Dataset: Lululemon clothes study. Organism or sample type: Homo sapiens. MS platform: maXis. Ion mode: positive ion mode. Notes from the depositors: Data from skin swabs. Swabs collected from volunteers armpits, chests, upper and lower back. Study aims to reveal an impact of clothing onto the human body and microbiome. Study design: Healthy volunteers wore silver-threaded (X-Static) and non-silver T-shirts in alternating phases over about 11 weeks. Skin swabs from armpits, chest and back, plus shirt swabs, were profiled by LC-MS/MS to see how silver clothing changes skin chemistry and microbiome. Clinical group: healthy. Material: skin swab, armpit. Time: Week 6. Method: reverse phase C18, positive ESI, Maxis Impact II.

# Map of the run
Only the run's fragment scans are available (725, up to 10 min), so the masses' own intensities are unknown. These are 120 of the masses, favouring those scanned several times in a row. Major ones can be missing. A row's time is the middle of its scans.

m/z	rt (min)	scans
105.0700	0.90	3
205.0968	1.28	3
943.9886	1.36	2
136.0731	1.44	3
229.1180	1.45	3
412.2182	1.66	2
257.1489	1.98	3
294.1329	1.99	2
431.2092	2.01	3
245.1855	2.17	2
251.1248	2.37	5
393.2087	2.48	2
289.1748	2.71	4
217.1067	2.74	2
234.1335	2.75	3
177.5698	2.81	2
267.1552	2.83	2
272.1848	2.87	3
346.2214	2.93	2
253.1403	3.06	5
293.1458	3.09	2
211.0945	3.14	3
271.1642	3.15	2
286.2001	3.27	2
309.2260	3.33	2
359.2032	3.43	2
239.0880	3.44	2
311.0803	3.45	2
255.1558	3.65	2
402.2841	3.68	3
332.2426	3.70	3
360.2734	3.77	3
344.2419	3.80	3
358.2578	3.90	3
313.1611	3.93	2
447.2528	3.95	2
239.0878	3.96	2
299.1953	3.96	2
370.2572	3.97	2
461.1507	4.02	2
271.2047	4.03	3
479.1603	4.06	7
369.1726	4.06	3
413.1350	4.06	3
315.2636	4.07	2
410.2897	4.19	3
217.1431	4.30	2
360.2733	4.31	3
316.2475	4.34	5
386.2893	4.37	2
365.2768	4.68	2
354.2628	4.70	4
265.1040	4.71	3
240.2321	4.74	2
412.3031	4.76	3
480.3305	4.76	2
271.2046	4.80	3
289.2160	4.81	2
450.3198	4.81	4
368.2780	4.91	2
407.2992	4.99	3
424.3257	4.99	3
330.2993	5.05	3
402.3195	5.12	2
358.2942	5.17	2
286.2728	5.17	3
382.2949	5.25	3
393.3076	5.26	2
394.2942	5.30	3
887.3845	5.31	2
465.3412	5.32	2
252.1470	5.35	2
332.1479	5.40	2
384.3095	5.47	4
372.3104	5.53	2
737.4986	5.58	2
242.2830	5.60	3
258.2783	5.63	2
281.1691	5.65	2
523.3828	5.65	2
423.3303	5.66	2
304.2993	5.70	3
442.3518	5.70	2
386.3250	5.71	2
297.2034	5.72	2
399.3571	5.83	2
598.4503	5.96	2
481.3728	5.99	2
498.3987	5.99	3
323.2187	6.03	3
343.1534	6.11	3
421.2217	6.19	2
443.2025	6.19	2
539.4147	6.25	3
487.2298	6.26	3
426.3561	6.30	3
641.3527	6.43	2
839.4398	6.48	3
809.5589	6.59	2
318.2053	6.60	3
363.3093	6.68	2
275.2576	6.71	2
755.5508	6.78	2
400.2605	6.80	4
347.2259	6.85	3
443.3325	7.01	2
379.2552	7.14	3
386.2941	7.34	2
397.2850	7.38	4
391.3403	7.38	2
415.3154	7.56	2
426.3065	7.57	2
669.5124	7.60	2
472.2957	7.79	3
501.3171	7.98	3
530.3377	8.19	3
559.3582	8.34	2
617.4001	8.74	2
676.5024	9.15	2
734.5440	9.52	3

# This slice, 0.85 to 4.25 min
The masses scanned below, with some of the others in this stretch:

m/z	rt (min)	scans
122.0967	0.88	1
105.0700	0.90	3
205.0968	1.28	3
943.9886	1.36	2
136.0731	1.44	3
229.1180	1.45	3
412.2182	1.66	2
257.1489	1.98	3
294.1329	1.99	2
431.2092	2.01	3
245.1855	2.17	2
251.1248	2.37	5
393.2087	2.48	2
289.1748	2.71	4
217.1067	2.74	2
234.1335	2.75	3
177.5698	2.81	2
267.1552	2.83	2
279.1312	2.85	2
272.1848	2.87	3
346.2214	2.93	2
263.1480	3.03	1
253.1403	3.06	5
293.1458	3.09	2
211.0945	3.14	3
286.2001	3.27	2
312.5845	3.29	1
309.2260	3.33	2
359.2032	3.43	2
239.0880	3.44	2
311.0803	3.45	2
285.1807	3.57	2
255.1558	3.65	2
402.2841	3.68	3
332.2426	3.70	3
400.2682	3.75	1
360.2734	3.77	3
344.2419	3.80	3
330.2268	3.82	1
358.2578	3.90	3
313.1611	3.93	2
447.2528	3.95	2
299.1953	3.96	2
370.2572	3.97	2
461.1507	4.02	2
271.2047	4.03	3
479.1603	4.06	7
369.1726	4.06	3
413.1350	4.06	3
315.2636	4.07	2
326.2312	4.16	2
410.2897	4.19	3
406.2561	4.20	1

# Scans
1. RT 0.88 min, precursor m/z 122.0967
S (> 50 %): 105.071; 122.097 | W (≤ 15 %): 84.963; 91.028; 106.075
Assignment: The ion is C8H12N+. Confidence 0.99.
Assigned peaks: 122.097 precursor; 105.071 C8H9+ loss of NH3

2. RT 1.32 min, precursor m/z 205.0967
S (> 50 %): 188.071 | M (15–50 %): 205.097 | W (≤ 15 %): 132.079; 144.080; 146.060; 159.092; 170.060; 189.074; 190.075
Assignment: C11H12N2O2, seen as [M+H]+. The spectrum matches Tryptophan, NC(Cc1c[nH]c2ccccc12)C(=O)O (MSI level 2). Alternative with the same formula: O=C(O)CNCc1c[nH]c2ccccc12.
Assigned peaks: 205.097 precursor; 188.071 C11H10NO2+ loss of NH3; 170.060 C11H8NO+ loss of H2O + NH3; 159.092 C10H11N2+ loss of CH2O2; 146.060 C9H8NO+ loss of C2H5NO; 144.080 C10H10N+ loss of CH3NO2; 132.079 C9H10N+ loss of C2H3NO2

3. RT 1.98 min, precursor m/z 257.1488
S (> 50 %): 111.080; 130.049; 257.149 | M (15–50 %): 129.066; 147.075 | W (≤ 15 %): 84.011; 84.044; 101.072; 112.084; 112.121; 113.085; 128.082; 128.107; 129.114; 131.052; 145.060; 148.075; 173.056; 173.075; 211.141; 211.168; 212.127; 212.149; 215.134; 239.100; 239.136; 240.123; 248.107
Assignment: The ion is C12H21N2O4+. Confidence 0.97. Class: Carboxylic acids and derivatives.
Assigned peaks: 257.149 precursor; 240.123 C12H18NO4+ loss of NH3; 173.056 C6H9N2O4+ loss of C6H12; 147.075 C5H11N2O3+ loss of C7H10O; 145.060 C5H9N2O3+ loss of C7H12O; 130.049 C5H8NO3+ loss of C7H13NO; 129.066 C5H9N2O2+ loss of C7H12O2; 128.107 C7H14NO+ loss of C5H7NO3; 111.080 C7H11O+ loss of C5H10N2O3; 101.072 C4H9N2O+ loss of C8H12O3; 84.044 C4H6NO+ loss of C8H15NO3

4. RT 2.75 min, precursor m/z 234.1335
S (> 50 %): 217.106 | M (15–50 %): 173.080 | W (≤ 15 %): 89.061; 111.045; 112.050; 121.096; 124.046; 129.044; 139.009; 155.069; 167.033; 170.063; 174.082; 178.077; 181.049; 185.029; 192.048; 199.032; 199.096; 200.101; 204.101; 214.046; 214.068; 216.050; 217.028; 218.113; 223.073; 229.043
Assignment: The ion is C10H20NO5+. Confidence 1.00.
Assigned peaks: 217.106 C10H17O5+ loss of NH3; 199.096 C10H15O4+ loss of H2O + NH3; 173.080 C8H13O4+ loss of C2H7NO; 155.069 C8H11O3+; 111.045 C6H7O2+; 89.061 C4H9O2+ loss of C6H11NO3

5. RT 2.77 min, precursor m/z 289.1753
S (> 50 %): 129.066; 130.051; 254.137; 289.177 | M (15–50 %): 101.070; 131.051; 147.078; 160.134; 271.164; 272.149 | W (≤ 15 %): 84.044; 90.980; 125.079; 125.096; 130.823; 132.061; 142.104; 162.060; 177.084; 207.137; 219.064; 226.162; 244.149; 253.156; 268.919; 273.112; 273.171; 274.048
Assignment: Likely formula C13H24N2O5 ([M+H]+, ion C13H25N2O5+). Confidence 0.93. Class: Carboxylic acids and derivatives.
Assigned peaks: 289.177 precursor; 272.149 C13H22NO5+ loss of NH3; 271.164 C13H23N2O4+ loss of H2O; 254.137 C13H20NO4+ loss of H2O + NH3; 253.156 C13H21N2O3+ loss of 2 H2O; 160.134 C8H18NO2+ loss of C5H7NO3; 147.078 C5H11N2O3+ loss of C8H14O2; 130.051 C5H8NO3+ loss of C8H17NO2; 129.066 C5H9N2O2+ loss of C8H16O3; 125.096 C8H13O+ loss of C5H12N2O4; 101.070 C4H9N2O+ loss of C9H16O4; 84.044 C4H6NO+
Possible structures for C13H24N2O5 [M+H]+ (probability): 5-amino-2-(3-hydroxyoctanoylamino)-5-oxopentanoic acid, CCCCCC(O)CC(=O)NC(CCC(N)=O)C(=O)O (in silico): 0.18; CCCCC(C)(O)CC(=O)NC(CCC(N)=O)C(=O)O: 0.06; not listed: 0.76

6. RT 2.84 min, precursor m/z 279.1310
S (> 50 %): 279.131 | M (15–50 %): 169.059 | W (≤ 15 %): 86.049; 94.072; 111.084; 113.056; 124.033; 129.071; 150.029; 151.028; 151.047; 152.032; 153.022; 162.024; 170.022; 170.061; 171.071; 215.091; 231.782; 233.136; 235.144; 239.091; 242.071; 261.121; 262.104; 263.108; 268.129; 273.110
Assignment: Likely formula C12H20N2O4 ([M+Na]+, ion C12H20N2NaO4+). This ion alone may not settle the call. Confidence 0.91.
Assigned peaks: 279.131 precursor; 262.104 C12H17NNaO4+ loss of NH3; 261.121 C12H18N2NaO3+ loss of H2O; 235.144 C11H20N2NaO2+ loss of CO2; 152.032 C5H7NNaO3+ loss of C7H13NO; 151.047 C5H8N2NaO2+ loss of C7H12O2; 129.071 C10H9+; 113.056 C4H10NaO2+ loss of C8H10N2O2

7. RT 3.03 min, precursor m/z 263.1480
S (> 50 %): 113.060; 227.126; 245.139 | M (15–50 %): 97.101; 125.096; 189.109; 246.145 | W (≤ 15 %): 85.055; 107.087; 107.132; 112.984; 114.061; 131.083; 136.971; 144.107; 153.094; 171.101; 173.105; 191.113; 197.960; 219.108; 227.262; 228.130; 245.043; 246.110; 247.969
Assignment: Likely formula C12H22O6 ([M+H]+, ion C12H23O6+). Confidence 0.94.
Assigned peaks: 245.139 C12H21O5+ loss of H2O; 227.126 C12H19O4+ loss of 2 H2O; 171.101 C9H15O3+ loss of C3H8O3; 125.096 C8H13O+ loss of C4H10O5; 113.060 C6H9O2+ loss of C6H14O4; 107.087 C8H11+; 97.101 C7H13+ loss of C5H10O6
Possible structures for C12H22O6 [M+H]+ (probability): C=C(C)C(=O)OCCOCCOCCOCCO: 0.15; CC(=O)CCCC(=O)OCCOCCOCCO (in silico): 0.04; CC=CC(=O)OCCOCCOCCOCCO: 0.04; O=C(OCCOCCOCCOCCO)C1CC1 (in silico): 0.03; not listed: 0.74

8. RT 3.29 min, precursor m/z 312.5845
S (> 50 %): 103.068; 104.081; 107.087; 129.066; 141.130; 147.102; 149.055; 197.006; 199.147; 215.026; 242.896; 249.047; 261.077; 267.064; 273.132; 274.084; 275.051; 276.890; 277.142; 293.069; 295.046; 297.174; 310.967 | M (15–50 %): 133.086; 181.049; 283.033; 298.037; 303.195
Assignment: Fragments with one fitting formula: 107.087 C8H11+, 104.081 C3H10N3O+.

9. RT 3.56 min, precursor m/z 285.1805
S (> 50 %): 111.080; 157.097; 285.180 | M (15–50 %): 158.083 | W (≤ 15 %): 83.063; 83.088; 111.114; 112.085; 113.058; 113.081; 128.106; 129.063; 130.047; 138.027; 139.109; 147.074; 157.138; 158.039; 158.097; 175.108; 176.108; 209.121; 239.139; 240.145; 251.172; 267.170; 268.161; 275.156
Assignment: Likely formula C14H24N2O4 ([M+H]+, ion C14H25N2O4+). Confidence 0.91. Class: Carboxylic acids and derivatives.
Assigned peaks: 285.180 precursor; 239.139 C12H19N2O3+ loss of C2H6O; 176.108 C11H14NO+; 175.108 C7H15N2O3+ loss of C7H10O; 158.083 C7H12NO3+ loss of C7H13NO; 157.097 C7H13N2O2+ loss of C7H12O2; 111.080 C7H11O+ loss of C7H14N2O3

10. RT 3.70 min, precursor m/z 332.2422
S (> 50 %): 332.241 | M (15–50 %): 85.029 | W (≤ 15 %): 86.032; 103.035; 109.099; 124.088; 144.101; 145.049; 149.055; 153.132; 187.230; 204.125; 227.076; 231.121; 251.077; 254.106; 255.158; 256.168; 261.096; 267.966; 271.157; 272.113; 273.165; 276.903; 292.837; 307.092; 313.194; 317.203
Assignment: CAR 10:0;O, C17H33NO5, [M+H]+; acylcarnitine by its class-specific fragments. Only the carbons, unsaturation and extra oxygens of the chain are known.
Assigned peaks: 332.241 precursor; 255.158 C14H23O4+; 231.121 C11H19O5+ loss of C6H15N; 204.125 C9H18NO4+ loss of C8H16O; 145.049 C6H9O4+ loss of C11H25NO; 144.101 C7H14NO2+ loss of C10H20O3; 109.099 C8H13+; 85.029 C4H5O2+

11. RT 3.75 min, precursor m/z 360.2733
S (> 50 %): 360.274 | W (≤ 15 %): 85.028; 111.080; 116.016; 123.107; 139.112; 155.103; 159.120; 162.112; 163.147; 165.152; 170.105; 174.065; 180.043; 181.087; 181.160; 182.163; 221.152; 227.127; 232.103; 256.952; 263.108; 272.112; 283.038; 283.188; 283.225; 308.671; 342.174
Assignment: Best ion formula, uncertain: C19H38NO5+.

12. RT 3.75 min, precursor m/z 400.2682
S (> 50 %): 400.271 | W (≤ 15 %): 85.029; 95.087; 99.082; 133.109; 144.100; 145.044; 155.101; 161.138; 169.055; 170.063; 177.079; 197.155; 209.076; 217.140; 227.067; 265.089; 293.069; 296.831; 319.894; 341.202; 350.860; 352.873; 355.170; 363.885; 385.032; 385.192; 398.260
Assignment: Fragments are those of a acylcarnitine. Mass fits CAR 14:2;O2, C21H37NO6, as [M+H]+.
Assigned peaks: 400.271 precursor; 197.155 C12H21O2+; 144.100 C7H14NO2+; 99.082 C6H11O+; 95.087 C7H11+; 85.029 C4H5O2+

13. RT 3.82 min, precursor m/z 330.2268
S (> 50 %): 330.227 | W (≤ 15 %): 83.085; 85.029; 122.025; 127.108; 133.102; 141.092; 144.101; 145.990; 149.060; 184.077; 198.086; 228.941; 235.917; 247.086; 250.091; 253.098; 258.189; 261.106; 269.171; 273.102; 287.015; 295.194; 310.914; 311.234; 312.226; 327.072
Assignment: Level 3: CAR 10:1;O | C17H31NO5 | [M+H]+.
Assigned peaks: 330.227 precursor; 295.194 C17H27O4+ loss of H2O + NH3; 149.060 C9H9O2+; 144.101 C7H14NO2+ loss of C10H18O3; 141.092 C8H13O2+ loss of C9H19NO3; 133.102 C10H13+; 122.025 C6H4NO2+; 85.029 C4H5O2+; 83.085 C6H11+

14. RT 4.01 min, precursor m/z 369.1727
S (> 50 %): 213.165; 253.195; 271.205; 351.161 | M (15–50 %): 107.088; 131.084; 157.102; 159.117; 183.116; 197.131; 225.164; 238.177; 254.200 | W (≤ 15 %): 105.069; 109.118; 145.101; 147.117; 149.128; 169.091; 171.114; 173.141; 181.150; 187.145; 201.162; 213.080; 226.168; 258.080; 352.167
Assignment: C19H28O5S, [M+H]+: dehydroepiandrosterone sulfate or an isomer (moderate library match). CC12CCC3C(CC=C4CC(OS(=O)(=O)O)CCC43C)C1CCC2=O. Belongs to Lipids and lipid-like molecules / Steroids and steroid derivatives.
Assigned peaks: 351.161 C19H27O4S+ loss of H2O; 271.205 C19H27O+ loss of H2O4S; 225.164 C17H21+; 197.131 C15H17+; 183.116 C14H15+; 159.117 C12H15+; 157.102 C12H13+; 147.117 C11H15+; 145.101 C11H13+; 131.084 C10H11+; 105.069 C8H9+

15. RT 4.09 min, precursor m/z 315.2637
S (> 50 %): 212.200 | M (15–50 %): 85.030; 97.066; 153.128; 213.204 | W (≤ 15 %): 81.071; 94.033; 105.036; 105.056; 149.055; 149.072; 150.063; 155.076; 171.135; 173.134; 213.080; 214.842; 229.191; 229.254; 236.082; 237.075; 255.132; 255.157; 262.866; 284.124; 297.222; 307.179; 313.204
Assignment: The ion is C17H35N2O3+. A better scan would help confirm this. Confidence 0.93.
Assigned peaks: 229.254 C15H33O+ loss of C2H2N2O2; 229.191 C12H25N2O2+ loss of C5H10O; 212.200 C13H26NO+ loss of C4H9NO2; 173.134 C13H17+; 153.128 C10H17O+ loss of C7H18N2O2; 105.056 C4H9O3+; 97.066 C6H9O+; 85.030 C4H5O2+; 81.071 C6H9+
Possible structures for C17H34N2O3 [M+H]+ (probability): 2-[3-(decanoylamino)propyl-dimethylazaniumyl]acetate, CCCCCCCCCC(=O)NCCC[N+](C)(C)CC(=O)[O-]: 0.43; not listed: 0.57

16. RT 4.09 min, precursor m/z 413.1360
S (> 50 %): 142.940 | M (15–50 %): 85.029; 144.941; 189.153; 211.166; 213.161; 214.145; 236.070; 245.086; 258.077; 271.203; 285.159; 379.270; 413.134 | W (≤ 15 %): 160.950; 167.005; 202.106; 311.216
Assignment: Comes out with scan 14, and the two masses fit one molecule, C19H28O5S, as [M+H]+ there and [M+2Na-H]+ here. Without that clue: Fragments with one fitting formula: 85.029 C4H5O2+. Formula candidates: C16H26N2NaO7S+ 0.11.

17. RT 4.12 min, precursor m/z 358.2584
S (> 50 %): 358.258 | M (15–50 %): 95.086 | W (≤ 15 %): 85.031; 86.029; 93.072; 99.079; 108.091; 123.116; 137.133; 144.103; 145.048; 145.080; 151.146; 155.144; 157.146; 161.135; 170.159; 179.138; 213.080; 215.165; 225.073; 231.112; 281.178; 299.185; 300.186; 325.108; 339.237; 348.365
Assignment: Best ion formula, uncertain: C19H36NO5+. Confidence 0.63.
Assigned peaks: 358.258 precursor; 299.185 C16H27O5+ loss of C3H9N; 281.178 C16H25O4+; 215.165 C12H23O3+ loss of C7H13NO2; 155.144 C10H19O+; 145.048 C6H9O4+; 144.103 C7H14NO2+; 137.133 C10H17+; 123.116 C9H15+; 99.079 C6H11O+; 95.086 C7H11+

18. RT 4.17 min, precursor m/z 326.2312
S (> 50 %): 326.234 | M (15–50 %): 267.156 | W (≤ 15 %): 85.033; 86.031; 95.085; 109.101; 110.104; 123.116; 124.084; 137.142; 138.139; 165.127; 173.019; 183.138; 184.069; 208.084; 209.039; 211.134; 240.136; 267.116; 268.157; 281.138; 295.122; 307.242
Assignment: Best ion formula, uncertain: C18H32NO4+. A better scan would help confirm this.

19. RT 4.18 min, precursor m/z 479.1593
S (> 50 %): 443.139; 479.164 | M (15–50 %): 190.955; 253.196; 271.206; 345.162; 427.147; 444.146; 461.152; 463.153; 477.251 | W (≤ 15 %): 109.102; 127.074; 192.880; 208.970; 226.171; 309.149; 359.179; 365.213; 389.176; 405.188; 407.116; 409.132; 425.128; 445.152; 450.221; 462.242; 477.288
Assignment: Losses from the precursor: H2O to 461.152, 2 H2O to 443.139, 3 H2O to 425.128. Formula candidates: C21H27N4O7S+ 0.15.

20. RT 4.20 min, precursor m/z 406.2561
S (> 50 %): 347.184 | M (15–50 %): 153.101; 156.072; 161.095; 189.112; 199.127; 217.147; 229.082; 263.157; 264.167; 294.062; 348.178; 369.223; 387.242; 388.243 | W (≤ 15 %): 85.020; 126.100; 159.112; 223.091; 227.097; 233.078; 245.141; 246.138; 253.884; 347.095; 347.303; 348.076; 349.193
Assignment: Best ion formula, uncertain: C21H37NNaO5+. This ion alone may not settle the call. Confidence 0.79.
Assigned peaks: 348.178 C17H27NNaO5+ loss of C4H10; 347.184 C18H28NaO5+ loss of C3H9N; 245.141 C12H21O5+ loss of C9H16NNa; 233.078 C11H14NaO4+ loss of C10H23NO; 189.112 C9H17O4+

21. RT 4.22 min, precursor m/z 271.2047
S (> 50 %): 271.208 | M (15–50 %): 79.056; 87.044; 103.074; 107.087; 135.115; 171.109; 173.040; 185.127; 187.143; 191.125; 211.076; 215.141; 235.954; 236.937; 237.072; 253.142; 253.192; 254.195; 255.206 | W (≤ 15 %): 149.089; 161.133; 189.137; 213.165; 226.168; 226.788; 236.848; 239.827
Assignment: Best ion formula, uncertain: C19H27O+. A better scan would help confirm this. Much of the strong signal is not assigned to this ion.

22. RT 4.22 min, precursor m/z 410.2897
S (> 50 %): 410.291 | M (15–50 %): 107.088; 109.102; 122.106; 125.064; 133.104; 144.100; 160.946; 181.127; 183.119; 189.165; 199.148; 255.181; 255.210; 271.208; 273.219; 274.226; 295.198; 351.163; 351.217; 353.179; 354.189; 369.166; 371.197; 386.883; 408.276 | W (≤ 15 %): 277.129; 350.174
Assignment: Best ion formula, uncertain: C23H40NO5+. Much of the strong signal is not assigned to this ion.

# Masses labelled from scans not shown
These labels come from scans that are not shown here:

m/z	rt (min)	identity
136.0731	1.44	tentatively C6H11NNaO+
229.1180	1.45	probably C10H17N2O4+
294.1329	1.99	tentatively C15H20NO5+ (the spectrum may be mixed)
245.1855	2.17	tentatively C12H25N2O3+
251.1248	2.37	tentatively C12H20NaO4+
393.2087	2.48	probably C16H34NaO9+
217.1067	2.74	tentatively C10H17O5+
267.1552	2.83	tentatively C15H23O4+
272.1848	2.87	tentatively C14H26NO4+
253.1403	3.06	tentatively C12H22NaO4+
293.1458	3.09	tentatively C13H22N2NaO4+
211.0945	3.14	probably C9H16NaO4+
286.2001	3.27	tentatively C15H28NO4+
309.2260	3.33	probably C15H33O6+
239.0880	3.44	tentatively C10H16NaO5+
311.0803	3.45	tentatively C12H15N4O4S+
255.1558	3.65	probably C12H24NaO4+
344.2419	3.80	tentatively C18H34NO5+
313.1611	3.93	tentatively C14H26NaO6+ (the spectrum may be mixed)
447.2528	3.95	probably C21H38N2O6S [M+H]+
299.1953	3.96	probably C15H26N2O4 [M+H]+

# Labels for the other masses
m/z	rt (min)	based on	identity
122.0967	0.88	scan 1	C8H12N+
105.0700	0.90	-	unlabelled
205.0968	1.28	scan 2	putatively Tryptophan or an isomer, C11H12N2O2 [M+H]+
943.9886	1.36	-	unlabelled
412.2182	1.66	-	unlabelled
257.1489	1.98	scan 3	C12H21N2O4+
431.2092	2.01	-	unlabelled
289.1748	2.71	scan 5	probably C13H24N2O5 [M+H]+
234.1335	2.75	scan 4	C10H20NO5+
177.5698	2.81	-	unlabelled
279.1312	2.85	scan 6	probably C12H20N2O4 [M+Na]+
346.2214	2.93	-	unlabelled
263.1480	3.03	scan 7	probably C12H22O6 [M+H]+
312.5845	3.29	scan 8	unlabelled
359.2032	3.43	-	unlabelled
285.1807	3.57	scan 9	probably C14H24N2O4 [M+H]+
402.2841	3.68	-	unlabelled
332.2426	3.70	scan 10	CAR 10:0;O, C17H33NO5 [M+H]+
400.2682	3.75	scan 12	CAR 14:2;O2, C21H37NO6 [M+H]+
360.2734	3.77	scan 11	tentatively C19H38NO5+
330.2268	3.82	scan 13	CAR 10:1;O, C17H31NO5 [M+H]+
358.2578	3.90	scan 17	tentatively C19H36NO5+
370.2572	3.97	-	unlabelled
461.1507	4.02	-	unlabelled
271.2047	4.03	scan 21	tentatively C19H27O+ (the spectrum may be mixed)
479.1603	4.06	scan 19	unlabelled
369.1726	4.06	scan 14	tentatively dehydroepiandrosterone sulfate or an isomer, C19H28O5S [M+H]+
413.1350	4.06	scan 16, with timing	probably [M+2Na-H]+ of the molecule that gives 369.1726 (tentatively dehydroepiandrosterone sulfate or an isomer)
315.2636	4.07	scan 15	probably C17H35N2O3+
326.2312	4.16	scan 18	tentatively C18H32NO4+
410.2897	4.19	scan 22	tentatively C23H40NO5+ (the spectrum may be mixed)
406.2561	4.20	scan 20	tentatively C21H37NNaO5+

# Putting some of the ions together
- At 4.06 min, 2 masses probably come from one molecule, tentatively dehydroepiandrosterone sulfate or an isomer (C19H28O5S): 369.1726 [M+H]+ and 413.1350 [M+2Na-H]+.